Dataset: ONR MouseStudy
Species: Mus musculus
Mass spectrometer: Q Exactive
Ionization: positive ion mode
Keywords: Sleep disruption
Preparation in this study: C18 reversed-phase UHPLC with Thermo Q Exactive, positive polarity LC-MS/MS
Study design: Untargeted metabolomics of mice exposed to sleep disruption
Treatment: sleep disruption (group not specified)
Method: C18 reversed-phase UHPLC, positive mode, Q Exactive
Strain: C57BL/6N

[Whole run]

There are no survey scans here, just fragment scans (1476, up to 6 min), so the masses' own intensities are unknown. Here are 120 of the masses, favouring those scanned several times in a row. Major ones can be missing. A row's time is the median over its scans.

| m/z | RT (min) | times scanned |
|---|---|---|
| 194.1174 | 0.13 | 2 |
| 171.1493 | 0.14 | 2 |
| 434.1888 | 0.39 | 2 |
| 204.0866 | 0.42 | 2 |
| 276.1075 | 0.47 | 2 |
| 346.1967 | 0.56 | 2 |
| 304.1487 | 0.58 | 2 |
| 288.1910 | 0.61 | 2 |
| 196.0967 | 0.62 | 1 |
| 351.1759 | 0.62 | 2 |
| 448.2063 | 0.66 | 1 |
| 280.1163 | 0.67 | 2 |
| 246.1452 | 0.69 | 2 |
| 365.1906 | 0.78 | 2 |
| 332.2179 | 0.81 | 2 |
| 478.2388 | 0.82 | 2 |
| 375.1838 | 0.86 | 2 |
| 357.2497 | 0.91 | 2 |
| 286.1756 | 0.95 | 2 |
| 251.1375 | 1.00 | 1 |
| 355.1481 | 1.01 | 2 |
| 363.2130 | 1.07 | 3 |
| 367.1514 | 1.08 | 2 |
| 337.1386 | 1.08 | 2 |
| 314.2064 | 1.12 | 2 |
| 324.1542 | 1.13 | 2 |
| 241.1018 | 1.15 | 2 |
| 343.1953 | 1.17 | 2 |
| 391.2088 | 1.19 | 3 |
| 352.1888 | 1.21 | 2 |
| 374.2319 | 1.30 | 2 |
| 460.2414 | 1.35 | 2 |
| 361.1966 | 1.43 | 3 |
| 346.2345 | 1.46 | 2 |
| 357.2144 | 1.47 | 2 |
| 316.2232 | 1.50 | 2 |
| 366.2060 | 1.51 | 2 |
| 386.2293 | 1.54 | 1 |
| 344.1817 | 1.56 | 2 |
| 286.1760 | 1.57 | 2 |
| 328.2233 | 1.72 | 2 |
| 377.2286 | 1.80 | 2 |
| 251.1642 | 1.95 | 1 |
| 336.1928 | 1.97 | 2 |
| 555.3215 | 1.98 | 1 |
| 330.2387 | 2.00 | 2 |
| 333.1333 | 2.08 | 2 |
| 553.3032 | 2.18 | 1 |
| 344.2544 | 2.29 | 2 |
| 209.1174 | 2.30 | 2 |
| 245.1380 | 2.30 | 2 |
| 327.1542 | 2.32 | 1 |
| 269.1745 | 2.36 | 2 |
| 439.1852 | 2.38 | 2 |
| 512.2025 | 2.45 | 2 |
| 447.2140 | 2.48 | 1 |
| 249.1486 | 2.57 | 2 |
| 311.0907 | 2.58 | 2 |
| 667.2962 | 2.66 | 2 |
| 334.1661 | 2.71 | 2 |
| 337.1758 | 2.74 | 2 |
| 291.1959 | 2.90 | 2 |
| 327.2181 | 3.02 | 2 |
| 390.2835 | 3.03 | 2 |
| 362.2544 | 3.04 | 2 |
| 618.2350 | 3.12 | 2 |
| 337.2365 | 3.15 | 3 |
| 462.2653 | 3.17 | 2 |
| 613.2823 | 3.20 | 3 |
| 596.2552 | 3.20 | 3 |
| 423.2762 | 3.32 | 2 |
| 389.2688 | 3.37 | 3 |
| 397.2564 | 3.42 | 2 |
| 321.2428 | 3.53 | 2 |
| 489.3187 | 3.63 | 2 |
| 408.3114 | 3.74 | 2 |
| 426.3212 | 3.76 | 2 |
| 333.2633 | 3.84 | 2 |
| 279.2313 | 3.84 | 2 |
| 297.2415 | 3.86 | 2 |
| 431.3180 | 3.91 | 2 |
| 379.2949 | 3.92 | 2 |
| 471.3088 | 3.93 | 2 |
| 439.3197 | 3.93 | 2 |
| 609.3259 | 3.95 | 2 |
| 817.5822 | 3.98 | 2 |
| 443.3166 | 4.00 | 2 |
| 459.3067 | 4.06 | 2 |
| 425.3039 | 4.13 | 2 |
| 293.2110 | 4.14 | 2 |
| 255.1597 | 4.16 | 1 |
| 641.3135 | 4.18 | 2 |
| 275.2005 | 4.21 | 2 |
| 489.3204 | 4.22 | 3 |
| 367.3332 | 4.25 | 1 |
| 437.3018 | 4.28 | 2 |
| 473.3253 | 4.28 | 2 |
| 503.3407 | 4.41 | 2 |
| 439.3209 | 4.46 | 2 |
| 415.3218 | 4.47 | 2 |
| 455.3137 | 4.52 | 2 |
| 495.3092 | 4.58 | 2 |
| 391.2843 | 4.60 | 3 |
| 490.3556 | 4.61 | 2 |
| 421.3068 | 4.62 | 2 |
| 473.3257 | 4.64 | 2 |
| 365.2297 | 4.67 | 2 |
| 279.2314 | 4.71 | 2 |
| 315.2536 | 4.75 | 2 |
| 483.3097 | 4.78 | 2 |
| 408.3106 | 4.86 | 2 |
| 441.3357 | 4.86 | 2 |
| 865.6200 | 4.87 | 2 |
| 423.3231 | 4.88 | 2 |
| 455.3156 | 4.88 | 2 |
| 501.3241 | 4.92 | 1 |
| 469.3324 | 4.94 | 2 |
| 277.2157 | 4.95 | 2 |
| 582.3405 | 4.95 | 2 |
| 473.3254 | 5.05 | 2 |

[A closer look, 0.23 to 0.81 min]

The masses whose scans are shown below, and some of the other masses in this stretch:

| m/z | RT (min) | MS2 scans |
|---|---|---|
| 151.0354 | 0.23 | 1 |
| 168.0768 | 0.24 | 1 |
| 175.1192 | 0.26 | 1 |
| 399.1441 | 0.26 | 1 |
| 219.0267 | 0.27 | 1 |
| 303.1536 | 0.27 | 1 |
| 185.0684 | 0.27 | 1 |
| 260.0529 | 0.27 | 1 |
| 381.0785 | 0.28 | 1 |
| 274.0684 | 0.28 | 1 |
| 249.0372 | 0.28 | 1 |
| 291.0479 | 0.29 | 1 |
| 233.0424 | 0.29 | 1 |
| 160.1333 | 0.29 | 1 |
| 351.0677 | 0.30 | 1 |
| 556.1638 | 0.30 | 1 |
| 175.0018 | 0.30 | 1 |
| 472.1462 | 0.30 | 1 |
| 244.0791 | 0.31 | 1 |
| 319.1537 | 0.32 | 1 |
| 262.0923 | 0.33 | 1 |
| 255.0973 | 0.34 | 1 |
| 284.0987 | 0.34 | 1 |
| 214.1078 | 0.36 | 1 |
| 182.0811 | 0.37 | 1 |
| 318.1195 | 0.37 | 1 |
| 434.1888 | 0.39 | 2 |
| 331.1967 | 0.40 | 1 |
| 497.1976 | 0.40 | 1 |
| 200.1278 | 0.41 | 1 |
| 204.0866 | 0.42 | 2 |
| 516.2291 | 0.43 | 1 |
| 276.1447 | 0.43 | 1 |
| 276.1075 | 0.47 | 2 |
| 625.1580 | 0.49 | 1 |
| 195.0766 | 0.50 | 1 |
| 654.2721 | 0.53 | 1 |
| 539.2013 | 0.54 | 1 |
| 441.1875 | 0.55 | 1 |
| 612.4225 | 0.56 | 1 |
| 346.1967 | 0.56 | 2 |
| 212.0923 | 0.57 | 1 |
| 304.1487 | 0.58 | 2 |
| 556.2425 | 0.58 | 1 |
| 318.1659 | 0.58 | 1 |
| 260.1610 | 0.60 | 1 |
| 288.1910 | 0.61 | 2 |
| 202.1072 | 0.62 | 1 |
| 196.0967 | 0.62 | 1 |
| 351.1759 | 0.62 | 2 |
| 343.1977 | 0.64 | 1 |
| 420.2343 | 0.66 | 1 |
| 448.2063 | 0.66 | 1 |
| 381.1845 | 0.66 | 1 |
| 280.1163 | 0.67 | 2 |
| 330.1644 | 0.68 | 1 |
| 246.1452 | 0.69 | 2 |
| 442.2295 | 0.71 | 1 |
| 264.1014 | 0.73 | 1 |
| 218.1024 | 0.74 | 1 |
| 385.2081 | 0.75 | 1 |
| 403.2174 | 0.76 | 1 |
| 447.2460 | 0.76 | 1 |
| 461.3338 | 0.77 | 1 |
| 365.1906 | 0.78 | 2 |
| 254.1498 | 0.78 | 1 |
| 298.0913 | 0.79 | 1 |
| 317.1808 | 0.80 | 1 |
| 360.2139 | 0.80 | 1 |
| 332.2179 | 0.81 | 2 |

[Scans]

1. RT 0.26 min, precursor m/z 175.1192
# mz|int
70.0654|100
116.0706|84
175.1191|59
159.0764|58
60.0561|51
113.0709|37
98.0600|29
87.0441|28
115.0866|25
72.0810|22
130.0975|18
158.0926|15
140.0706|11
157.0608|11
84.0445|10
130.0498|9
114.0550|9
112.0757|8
[M+H]+ of C6H14N4O2, probably Arginine, NC(N)=NCCCC(N)C(=O)O.
Ranked candidates for C6H14N4O2 [M+H]+: Arginine, NC(N)=NCCCC(N)C(=O)O (0.89); other (0.11)
Peak assignments: 70.0654: C4H8N+; 72.0810: C4H10N+; 84.0445: C4H6NO+ (loss of C2H9N3O); 87.0441: C4H7O2+ (loss of C2H8N4); 98.0600: C5H8NO+ (loss of CH7N3O); 113.0709: C5H9N2O+ (loss of CH6N2O); 114.0550: C5H8NO2+ (loss of CH7N3); 115.0866: C5H11N2O+ (loss of CH4N2O); 116.0706: C5H10NO2+ (loss of CH5N3); 130.0975: C5H12N3O+ (loss of CH3NO); 158.0926: C6H12N3O2+ (loss of NH3); 175.1191: C6H15N4O2+ (precursor)

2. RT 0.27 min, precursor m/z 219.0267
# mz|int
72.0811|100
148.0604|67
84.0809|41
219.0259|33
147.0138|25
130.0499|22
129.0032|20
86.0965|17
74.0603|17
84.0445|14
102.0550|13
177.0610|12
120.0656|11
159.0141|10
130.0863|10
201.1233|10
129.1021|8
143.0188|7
Fragments with one fitting formula: 130.0499 C5H8NO3+, 102.0550 C4H8NO2+, 84.0445 C4H6NO+, 74.0603 C3H8NO+.

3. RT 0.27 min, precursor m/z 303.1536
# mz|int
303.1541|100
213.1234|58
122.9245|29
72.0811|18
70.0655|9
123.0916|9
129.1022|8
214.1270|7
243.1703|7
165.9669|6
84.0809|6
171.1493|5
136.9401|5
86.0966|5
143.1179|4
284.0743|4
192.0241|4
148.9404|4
Fragments with one fitting formula: 123.0916 C7H11N2+, 86.0966 C5H12N+, 84.0809 C5H10N+, 72.0811 C4H10N+, 70.0655 C4H8N+.

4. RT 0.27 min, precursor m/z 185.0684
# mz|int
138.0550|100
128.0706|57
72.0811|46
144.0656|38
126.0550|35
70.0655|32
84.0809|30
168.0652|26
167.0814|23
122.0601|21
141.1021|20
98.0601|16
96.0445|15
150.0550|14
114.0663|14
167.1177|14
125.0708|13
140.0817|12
Fragments with one fitting formula: 144.0656 C6H10NO3+, 96.0445 C5H6NO+, 72.0811 C4H10N+, 70.0655 C4H8N+.

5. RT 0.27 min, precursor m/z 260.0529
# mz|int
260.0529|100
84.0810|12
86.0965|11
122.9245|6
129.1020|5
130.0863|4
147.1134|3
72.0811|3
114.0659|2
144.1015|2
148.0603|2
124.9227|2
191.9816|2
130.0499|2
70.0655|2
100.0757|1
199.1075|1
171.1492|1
Likely N-acetylglucosamine, CC(=O)NC1C(O)OC(CO)C(O)C1O or a close isomer (C8H15NO6, [M+K]+). Another ion of the same compound would help confirm this.
Peak assignments: 70.0655: C4H8N+; 72.0811: C4H10N+; 84.0810: C5H10N+; 86.0965: C5H12N+; 100.0757: C5H10NO+; 130.0499: C5H8NO3+; 130.0863: C6H12NO2+; 148.0603: C5H10NO4+; 191.9816: C7H5KO4+•; 260.0529: C8H15KNO6+ (precursor)

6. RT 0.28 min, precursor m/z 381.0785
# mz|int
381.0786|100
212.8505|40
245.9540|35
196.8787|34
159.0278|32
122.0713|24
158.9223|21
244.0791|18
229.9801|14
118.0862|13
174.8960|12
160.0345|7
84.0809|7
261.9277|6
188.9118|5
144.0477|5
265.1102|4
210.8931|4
Fragments with one fitting formula: 122.0713 C6H8N3+, 118.0862 C5H12NO2+, 84.0809 C5H10N+.

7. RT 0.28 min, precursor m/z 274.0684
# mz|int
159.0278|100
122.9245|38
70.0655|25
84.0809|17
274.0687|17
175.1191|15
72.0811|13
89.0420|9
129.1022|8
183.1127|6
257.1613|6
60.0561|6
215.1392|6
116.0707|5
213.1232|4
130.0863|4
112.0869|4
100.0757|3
Fragments with one fitting formula: 84.0809 C5H10N+, 72.0811 C4H10N+, 70.0655 C4H8N+.

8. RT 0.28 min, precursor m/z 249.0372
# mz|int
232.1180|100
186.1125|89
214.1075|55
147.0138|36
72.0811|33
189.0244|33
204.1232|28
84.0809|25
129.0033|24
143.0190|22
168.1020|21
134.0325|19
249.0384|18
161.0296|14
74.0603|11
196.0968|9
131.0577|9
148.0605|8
Fragments with one fitting formula: 74.0603 C3H8NO+, 72.0811 C4H10N+.

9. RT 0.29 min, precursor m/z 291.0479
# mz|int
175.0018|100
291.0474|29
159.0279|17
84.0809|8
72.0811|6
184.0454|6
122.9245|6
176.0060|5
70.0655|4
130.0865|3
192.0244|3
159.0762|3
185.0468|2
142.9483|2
Fragments with one fitting formula: 84.0809 C5H10N+, 72.0811 C4H10N+.

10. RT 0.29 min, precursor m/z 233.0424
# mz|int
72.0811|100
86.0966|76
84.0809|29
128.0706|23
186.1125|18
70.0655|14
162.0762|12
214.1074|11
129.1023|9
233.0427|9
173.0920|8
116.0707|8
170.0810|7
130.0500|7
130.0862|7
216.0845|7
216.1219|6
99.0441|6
Fragments with one fitting formula: 130.0500 C5H8NO3+, 116.0707 C5H10NO2+, 84.0809 C5H10N+, 72.0811 C4H10N+, 70.0655 C4H8N+.

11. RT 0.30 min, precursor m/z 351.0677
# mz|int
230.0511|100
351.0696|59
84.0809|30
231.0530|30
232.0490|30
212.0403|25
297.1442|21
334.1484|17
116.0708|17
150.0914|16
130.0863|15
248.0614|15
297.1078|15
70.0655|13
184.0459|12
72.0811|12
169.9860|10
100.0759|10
Fragments with one fitting formula: 116.0708 C5H10NO2+, 100.0759 C5H10NO+, 84.0809 C5H10N+, 72.0811 C4H10N+, 70.0655 C4H8N+.

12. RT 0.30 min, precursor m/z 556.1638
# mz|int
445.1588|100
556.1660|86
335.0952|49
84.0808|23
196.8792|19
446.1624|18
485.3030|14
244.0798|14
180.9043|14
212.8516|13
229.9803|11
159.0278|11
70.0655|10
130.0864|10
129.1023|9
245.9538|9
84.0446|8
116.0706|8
Fragments with one fitting formula: 130.0864 C6H12NO2+, 116.0706 C5H10NO2+, 84.0808 C5H10N+, 84.0446 C4H6NO+, 70.0655 C4H8N+.

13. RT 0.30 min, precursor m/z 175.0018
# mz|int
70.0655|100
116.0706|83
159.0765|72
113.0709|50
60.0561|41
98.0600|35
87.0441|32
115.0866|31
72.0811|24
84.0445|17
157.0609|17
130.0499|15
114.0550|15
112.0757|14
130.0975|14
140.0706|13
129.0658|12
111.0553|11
No confident match or formula.

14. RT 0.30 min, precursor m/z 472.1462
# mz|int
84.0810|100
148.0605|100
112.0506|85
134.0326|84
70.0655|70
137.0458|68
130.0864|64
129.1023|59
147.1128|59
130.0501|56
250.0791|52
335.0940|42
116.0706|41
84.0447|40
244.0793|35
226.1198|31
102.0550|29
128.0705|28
Fragments with one fitting formula: 147.1128 C6H15N2O2+, 130.0864 C6H12NO2+, 130.0501 C5H8NO3+, 116.0706 C5H10NO2+, 102.0550 C4H8NO2+, 84.0810 C5H10N+, 84.0447 C4H6NO+, 70.0655 C4H8N+. Candidate ion formulas, none certain: C21H22N5O8+ 0.09.

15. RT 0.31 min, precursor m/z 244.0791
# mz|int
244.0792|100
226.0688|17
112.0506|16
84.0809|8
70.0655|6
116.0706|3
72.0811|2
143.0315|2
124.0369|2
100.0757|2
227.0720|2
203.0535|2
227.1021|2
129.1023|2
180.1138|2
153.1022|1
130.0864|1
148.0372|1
Elutes with scan 5, and together they fit one molecule, C8H15NO6, as [M+K]+ there and [M+Na]+ here. That would make the ion C8H15NNaO6+.
Ranked candidates for C8H15NO6 [M+Na]+: N-acetylglucosamine, CC(=O)NC1C(O)OC(CO)C(O)C1O (0.25); CN(C=O)C1C(O)OC(CO)C(O)C1O (0.14); N-Acetyl-D-Mannosamine, CC(=O)NC(C=O)C(O)C(O)C(O)CO (0.09); other (0.52)
Peak assignments: 70.0655: C4H8N+; 72.0811: C4H10N+; 84.0809: C5H10N+; 100.0757: C5H10NO+; 116.0706: C5H10NO2+; 124.0369: C4H7NNaO2+; 130.0864: C6H12NO2+; 143.0315: C4H8NaO4+; 203.0535: C6H12NaO6+ (loss of C2H3N); 226.0688: C8H13NNaO5+ (loss of H2O); 244.0792: C8H15NNaO6+ (precursor)

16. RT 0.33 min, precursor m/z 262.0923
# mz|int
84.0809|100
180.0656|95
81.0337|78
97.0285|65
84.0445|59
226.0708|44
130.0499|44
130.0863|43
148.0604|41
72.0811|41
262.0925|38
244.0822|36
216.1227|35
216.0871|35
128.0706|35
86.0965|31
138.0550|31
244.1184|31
Composition C10H16NO7+; not identified further.
Peak assignments: 72.0811: C4H10N+; 81.0337: C5H5O+; 84.0445: C4H6NO+; 84.0809: C5H10N+; 86.0965: C5H12N+; 97.0285: C5H5O2+; 128.0706: C6H10NO2+; 130.0499: C5H8NO3+; 130.0863: C6H12NO2+; 138.0550: C7H8NO2+; 148.0604: C5H10NO4+; 180.0656: C9H10NO3+; 216.0871: C9H14NO5+ (loss of CH2O2); 226.0708: C10H12NO5+ (loss of 2 H2O); 244.0822: C10H14NO6+ (loss of H2O); 262.0925: C10H16NO7+ (precursor)

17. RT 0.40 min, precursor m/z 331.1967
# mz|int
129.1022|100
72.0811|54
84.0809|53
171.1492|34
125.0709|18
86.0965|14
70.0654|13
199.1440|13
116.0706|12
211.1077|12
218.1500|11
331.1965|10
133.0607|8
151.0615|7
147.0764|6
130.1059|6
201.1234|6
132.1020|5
Ion C14H27N4O5+, likely [M+H]+ of C14H26N4O5; structure open.
Peak assignments: 70.0654: C4H8N+; 72.0811: C4H10N+; 84.0809: C5H10N+; 86.0965: C5H12N+; 116.0706: C5H10NO2+; 125.0709: C6H9N2O+; 132.1020: C6H14NO2+; 133.0607: C4H9N2O3+; 147.0764: C5H11N2O3+; 151.0615: C6H7N4O+; 171.1492: C9H19N2O+; 199.1440: C10H19N2O2+; 201.1234: C9H17N2O3+; 211.1077: C10H15N2O3+; 218.1500: C9H20N3O3+; 331.1965: C14H27N4O5+ (precursor)

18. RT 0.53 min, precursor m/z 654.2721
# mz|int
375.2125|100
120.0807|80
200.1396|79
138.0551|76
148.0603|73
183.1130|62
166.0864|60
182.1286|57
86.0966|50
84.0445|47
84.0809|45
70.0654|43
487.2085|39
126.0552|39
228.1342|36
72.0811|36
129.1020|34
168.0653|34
Candidate ion formulas, none certain: C26H44N3O16+ 0.55. If right, neutral C26H43N3O16, [M+H]+. Under C26H44N3O16+: fragment formulas: 487.2085 C25H31N2O8+, 375.2125 C17H31N2O7+, 228.1342 C10H18N3O3+, 200.1396 C9H18N3O2+, 183.1130 C9H15N2O2+, 182.1286 C9H16N3O+, 168.0653 C8H10NO3+, 166.0864 C9H12NO2+, 148.0603 C5H10NO4+, 138.0551 C7H8NO2+, 126.0552 C6H8NO2+, 120.0807 C8H10N+, 86.0966 C5H12N+, 84.0809 C5H10N+, 84.0445 C4H6NO+, 72.0811 C4H10N+, 70.0654 C4H8N+.

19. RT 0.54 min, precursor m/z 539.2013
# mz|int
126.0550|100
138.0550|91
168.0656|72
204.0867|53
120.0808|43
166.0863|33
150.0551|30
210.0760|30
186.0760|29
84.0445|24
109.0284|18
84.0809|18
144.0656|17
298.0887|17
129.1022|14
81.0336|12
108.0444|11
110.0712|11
Fragments with one fitting formula: 144.0656 C6H10NO3+, 120.0808 C8H10N+, 110.0712 C5H8N3+, 84.0809 C5H10N+, 84.0445 C4H6NO+, 81.0336 C5H5O+.

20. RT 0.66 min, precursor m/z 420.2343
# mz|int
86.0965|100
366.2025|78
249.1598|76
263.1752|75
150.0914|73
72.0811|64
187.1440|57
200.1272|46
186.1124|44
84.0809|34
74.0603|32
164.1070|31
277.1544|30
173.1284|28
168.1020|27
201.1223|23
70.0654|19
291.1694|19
Neutral losses: 3 H2O to 366.2025. Fragments with one fitting formula: 86.0965 C5H12N+, 84.0809 C5H10N+, 74.0603 C3H8NO+, 72.0811 C4H10N+, 70.0654 C4H8N+.

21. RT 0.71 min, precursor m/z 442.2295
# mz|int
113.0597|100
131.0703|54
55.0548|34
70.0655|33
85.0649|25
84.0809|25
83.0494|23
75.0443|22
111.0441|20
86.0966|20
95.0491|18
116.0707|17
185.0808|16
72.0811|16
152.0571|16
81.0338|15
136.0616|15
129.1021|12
Composition C18H36NO11+; not identified further.
Peak assignments: 55.0548: C4H7+; 75.0443: C3H7O2+; 81.0338: C5H5O+; 83.0494: C5H7O+; 85.0649: C5H9O+; 95.0491: C6H7O+; 111.0441: C6H7O2+; 113.0597: C6H9O2+; 131.0703: C6H11O3+; 185.0808: C9H13O4+

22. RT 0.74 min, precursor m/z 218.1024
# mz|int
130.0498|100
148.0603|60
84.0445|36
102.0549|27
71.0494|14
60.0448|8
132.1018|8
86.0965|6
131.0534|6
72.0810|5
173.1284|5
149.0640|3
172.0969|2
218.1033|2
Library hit: CCCC(=O)NC(CCC(=O)O)C(=O)O; C9H15NO5; [M+H]+.
Peak assignments: 60.0448: C2H6NO+; 71.0494: C4H7O+; 72.0810: C4H10N+; 84.0445: C4H6NO+; 102.0549: C4H8NO2+; 130.0498: C5H8NO3+ (loss of C4H8O2); 132.1018: C6H14NO2+ (loss of C3H2O3); 148.0603: C5H10NO4+ (loss of C4H6O); 218.1033: C9H16NO5+ (precursor)

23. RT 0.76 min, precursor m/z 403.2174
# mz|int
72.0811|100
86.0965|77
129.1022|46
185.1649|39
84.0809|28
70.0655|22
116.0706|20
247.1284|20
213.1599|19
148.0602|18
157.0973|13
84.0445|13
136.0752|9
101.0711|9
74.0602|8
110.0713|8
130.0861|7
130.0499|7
Ion formula probably C17H31N4O7+.
Peak assignments: 70.0655: C4H8N+; 72.0811: C4H10N+; 74.0602: C3H8NO+; 84.0445: C4H6NO+; 84.0809: C5H10N+; 86.0965: C5H12N+; 101.0711: C4H9N2O+; 110.0713: C5H8N3+; 116.0706: C5H10NO2+; 130.0499: C5H8NO3+; 130.0861: C6H12NO2+; 136.0752: C8H10NO+; 148.0602: C5H10NO4+; 157.0973: C7H13N2O2+; 185.1649: C10H21N2O+; 213.1599: C11H21N2O2+; 247.1284: C10H19N2O5+

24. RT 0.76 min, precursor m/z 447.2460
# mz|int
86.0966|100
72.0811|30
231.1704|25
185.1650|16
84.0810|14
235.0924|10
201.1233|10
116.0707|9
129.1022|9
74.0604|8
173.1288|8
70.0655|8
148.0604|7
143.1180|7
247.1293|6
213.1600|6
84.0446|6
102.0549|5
Ion C19H35N4O8+, likely [M+H]+ of C19H34N4O8; structure open. Class: Polypeptides.
Peak assignments: 70.0655: C4H8N+; 72.0811: C4H10N+; 74.0604: C3H8NO+; 84.0446: C4H6NO+; 84.0810: C5H10N+; 86.0966: C5H12N+; 102.0549: C4H8NO2+; 116.0707: C5H10NO2+; 143.1180: C7H15N2O+; 148.0604: C5H10NO4+; 173.1288: C8H17N2O2+; 185.1650: C10H21N2O+; 201.1233: C9H17N2O3+; 213.1600: C11H21N2O2+; 231.1704: C11H23N2O3+; 235.0924: C8H15N2O6+; 247.1293: C10H19N2O5+

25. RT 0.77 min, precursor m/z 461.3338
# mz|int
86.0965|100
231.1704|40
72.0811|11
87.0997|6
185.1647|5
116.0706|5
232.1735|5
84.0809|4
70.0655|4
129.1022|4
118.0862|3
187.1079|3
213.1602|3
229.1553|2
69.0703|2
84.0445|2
Composition C22H45N4O6+; not identified further.
Ranked candidates for C11H22N2O3 [2M+H]+: Valylleucine, CC(C)CC(NC(=O)C(N)C(C)C)C(=O)O (0.25); ValylIsoleucine, CCC(C)C(NC(=O)C(N)C(C)C)C(=O)O (0.14); Leucylvaline, CC(C)CC(N)C(=O)NC(C(=O)O)C(C)C (0.08); H-Ile-Val-OH, CCC(C)C(N)C(=O)NC(C(=O)O)C(C)C (0.04); other (0.49)
Peak assignments: 72.0811: C4H10N+; 86.0965: C5H12N+; 116.0706: C5H10NO2+; 185.1647: C10H21N2O+; 231.1704: C11H23N2O3+

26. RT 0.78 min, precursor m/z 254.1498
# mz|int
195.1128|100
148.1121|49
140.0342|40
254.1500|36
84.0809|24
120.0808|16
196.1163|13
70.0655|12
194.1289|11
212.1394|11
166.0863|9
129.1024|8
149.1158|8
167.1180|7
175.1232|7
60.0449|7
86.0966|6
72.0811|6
Ion formula probably C12H20N3O3+.
Peak assignments: 60.0449: C2H6NO+; 70.0655: C4H8N+; 72.0811: C4H10N+; 84.0809: C5H10N+; 86.0966: C5H12N+; 120.0808: C8H10N+; 140.0342: C6H6NO3+; 148.1121: C10H14N+; 166.0863: C9H12NO2+ (loss of C3H8N2O); 167.1180: C9H15N2O+ (loss of C3H5NO2); 175.1232: C11H15N2+ (loss of CH5NO3); 194.1289: C10H16N3O+ (loss of C2H4O2); 195.1128: C10H15N2O2+ (loss of C2H5NO); 212.1394: C10H18N3O2+ (loss of C2H2O); 254.1500: C12H20N3O3+ (precursor)

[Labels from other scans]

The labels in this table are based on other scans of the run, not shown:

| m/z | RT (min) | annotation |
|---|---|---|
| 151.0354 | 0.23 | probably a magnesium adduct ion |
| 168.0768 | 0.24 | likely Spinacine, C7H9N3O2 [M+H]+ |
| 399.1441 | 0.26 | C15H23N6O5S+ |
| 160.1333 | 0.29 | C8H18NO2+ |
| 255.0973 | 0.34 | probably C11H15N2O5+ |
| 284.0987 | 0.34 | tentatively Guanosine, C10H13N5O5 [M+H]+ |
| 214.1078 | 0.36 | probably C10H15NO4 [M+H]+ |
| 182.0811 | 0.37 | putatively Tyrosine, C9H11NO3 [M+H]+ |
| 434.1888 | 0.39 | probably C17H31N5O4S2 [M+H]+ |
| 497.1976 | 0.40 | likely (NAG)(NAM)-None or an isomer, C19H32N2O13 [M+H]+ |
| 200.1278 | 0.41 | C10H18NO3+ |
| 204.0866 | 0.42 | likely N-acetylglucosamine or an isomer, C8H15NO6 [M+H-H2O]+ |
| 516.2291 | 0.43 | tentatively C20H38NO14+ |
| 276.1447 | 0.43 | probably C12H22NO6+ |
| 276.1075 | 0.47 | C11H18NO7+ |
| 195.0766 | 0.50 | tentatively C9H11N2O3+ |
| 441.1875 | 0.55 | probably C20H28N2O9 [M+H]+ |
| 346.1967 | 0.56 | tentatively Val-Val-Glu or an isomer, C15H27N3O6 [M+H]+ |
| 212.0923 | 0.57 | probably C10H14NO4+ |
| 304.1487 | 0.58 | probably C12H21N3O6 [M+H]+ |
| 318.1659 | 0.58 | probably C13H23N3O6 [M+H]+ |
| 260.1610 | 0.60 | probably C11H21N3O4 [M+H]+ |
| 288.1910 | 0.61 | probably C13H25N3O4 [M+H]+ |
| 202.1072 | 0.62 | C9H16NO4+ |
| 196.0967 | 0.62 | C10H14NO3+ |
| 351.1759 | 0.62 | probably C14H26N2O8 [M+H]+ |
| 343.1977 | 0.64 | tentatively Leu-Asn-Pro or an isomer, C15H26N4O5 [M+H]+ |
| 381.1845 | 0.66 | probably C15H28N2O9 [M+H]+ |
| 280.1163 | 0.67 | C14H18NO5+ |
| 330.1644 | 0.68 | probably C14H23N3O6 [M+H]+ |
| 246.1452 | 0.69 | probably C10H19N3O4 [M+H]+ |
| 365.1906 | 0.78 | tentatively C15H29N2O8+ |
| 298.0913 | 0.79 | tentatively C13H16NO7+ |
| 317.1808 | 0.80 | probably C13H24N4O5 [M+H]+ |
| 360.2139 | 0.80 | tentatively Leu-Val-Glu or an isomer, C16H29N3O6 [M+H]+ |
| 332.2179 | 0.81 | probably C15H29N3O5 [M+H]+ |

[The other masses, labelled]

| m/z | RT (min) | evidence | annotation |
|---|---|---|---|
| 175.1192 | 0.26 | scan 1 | likely Arginine, C6H14N4O2 [M+H]+ |
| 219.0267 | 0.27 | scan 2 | not assigned |
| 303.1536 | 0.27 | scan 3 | not assigned |
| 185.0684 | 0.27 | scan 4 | not assigned |
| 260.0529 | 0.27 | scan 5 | likely N-acetylglucosamine or an isomer, C8H15NO6 [M+K]+ |
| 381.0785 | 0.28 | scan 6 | not assigned |
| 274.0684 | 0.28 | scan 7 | not assigned |
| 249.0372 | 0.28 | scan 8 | not assigned |
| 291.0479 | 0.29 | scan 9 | not assigned |
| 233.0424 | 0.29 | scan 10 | not assigned |
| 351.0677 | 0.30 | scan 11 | not assigned |
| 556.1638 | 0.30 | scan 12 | not assigned |
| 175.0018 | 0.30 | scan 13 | not assigned |
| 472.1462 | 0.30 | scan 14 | not assigned |
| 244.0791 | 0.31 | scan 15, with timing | probably [M+Na]+ of the molecule that gives 260.0529 (likely N-acetylglucosamine or an isomer) |
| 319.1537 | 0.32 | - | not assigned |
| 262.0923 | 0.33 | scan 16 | C10H16NO7+ |
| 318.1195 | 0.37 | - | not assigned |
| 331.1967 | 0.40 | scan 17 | probably C14H26N4O5 [M+H]+ |
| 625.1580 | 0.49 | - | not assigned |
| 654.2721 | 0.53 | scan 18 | not assigned |
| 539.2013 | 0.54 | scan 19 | not assigned |
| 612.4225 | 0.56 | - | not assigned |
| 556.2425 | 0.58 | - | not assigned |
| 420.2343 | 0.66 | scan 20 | not assigned |
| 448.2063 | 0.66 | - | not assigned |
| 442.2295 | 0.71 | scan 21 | C18H36NO11+ |
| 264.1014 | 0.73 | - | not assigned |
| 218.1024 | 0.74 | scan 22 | putatively CCCC(=O)NC(CCC(=O)O)C(=O)O, C9H15NO5 [M+H]+ |
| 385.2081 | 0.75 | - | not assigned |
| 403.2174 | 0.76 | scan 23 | tentatively C17H31N4O7+ |
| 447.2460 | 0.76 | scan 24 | probably C19H34N4O8 [M+H]+ |
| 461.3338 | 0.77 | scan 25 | C22H45N4O6+ |
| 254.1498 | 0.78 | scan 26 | tentatively C12H20N3O3+ |

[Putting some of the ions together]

- At 0.27 min, 2 masses probably come from one molecule, likely N-acetylglucosamine or an isomer (C8H15NO6): 260.0529 [M+K]+ and 244.0791 [M+Na]+.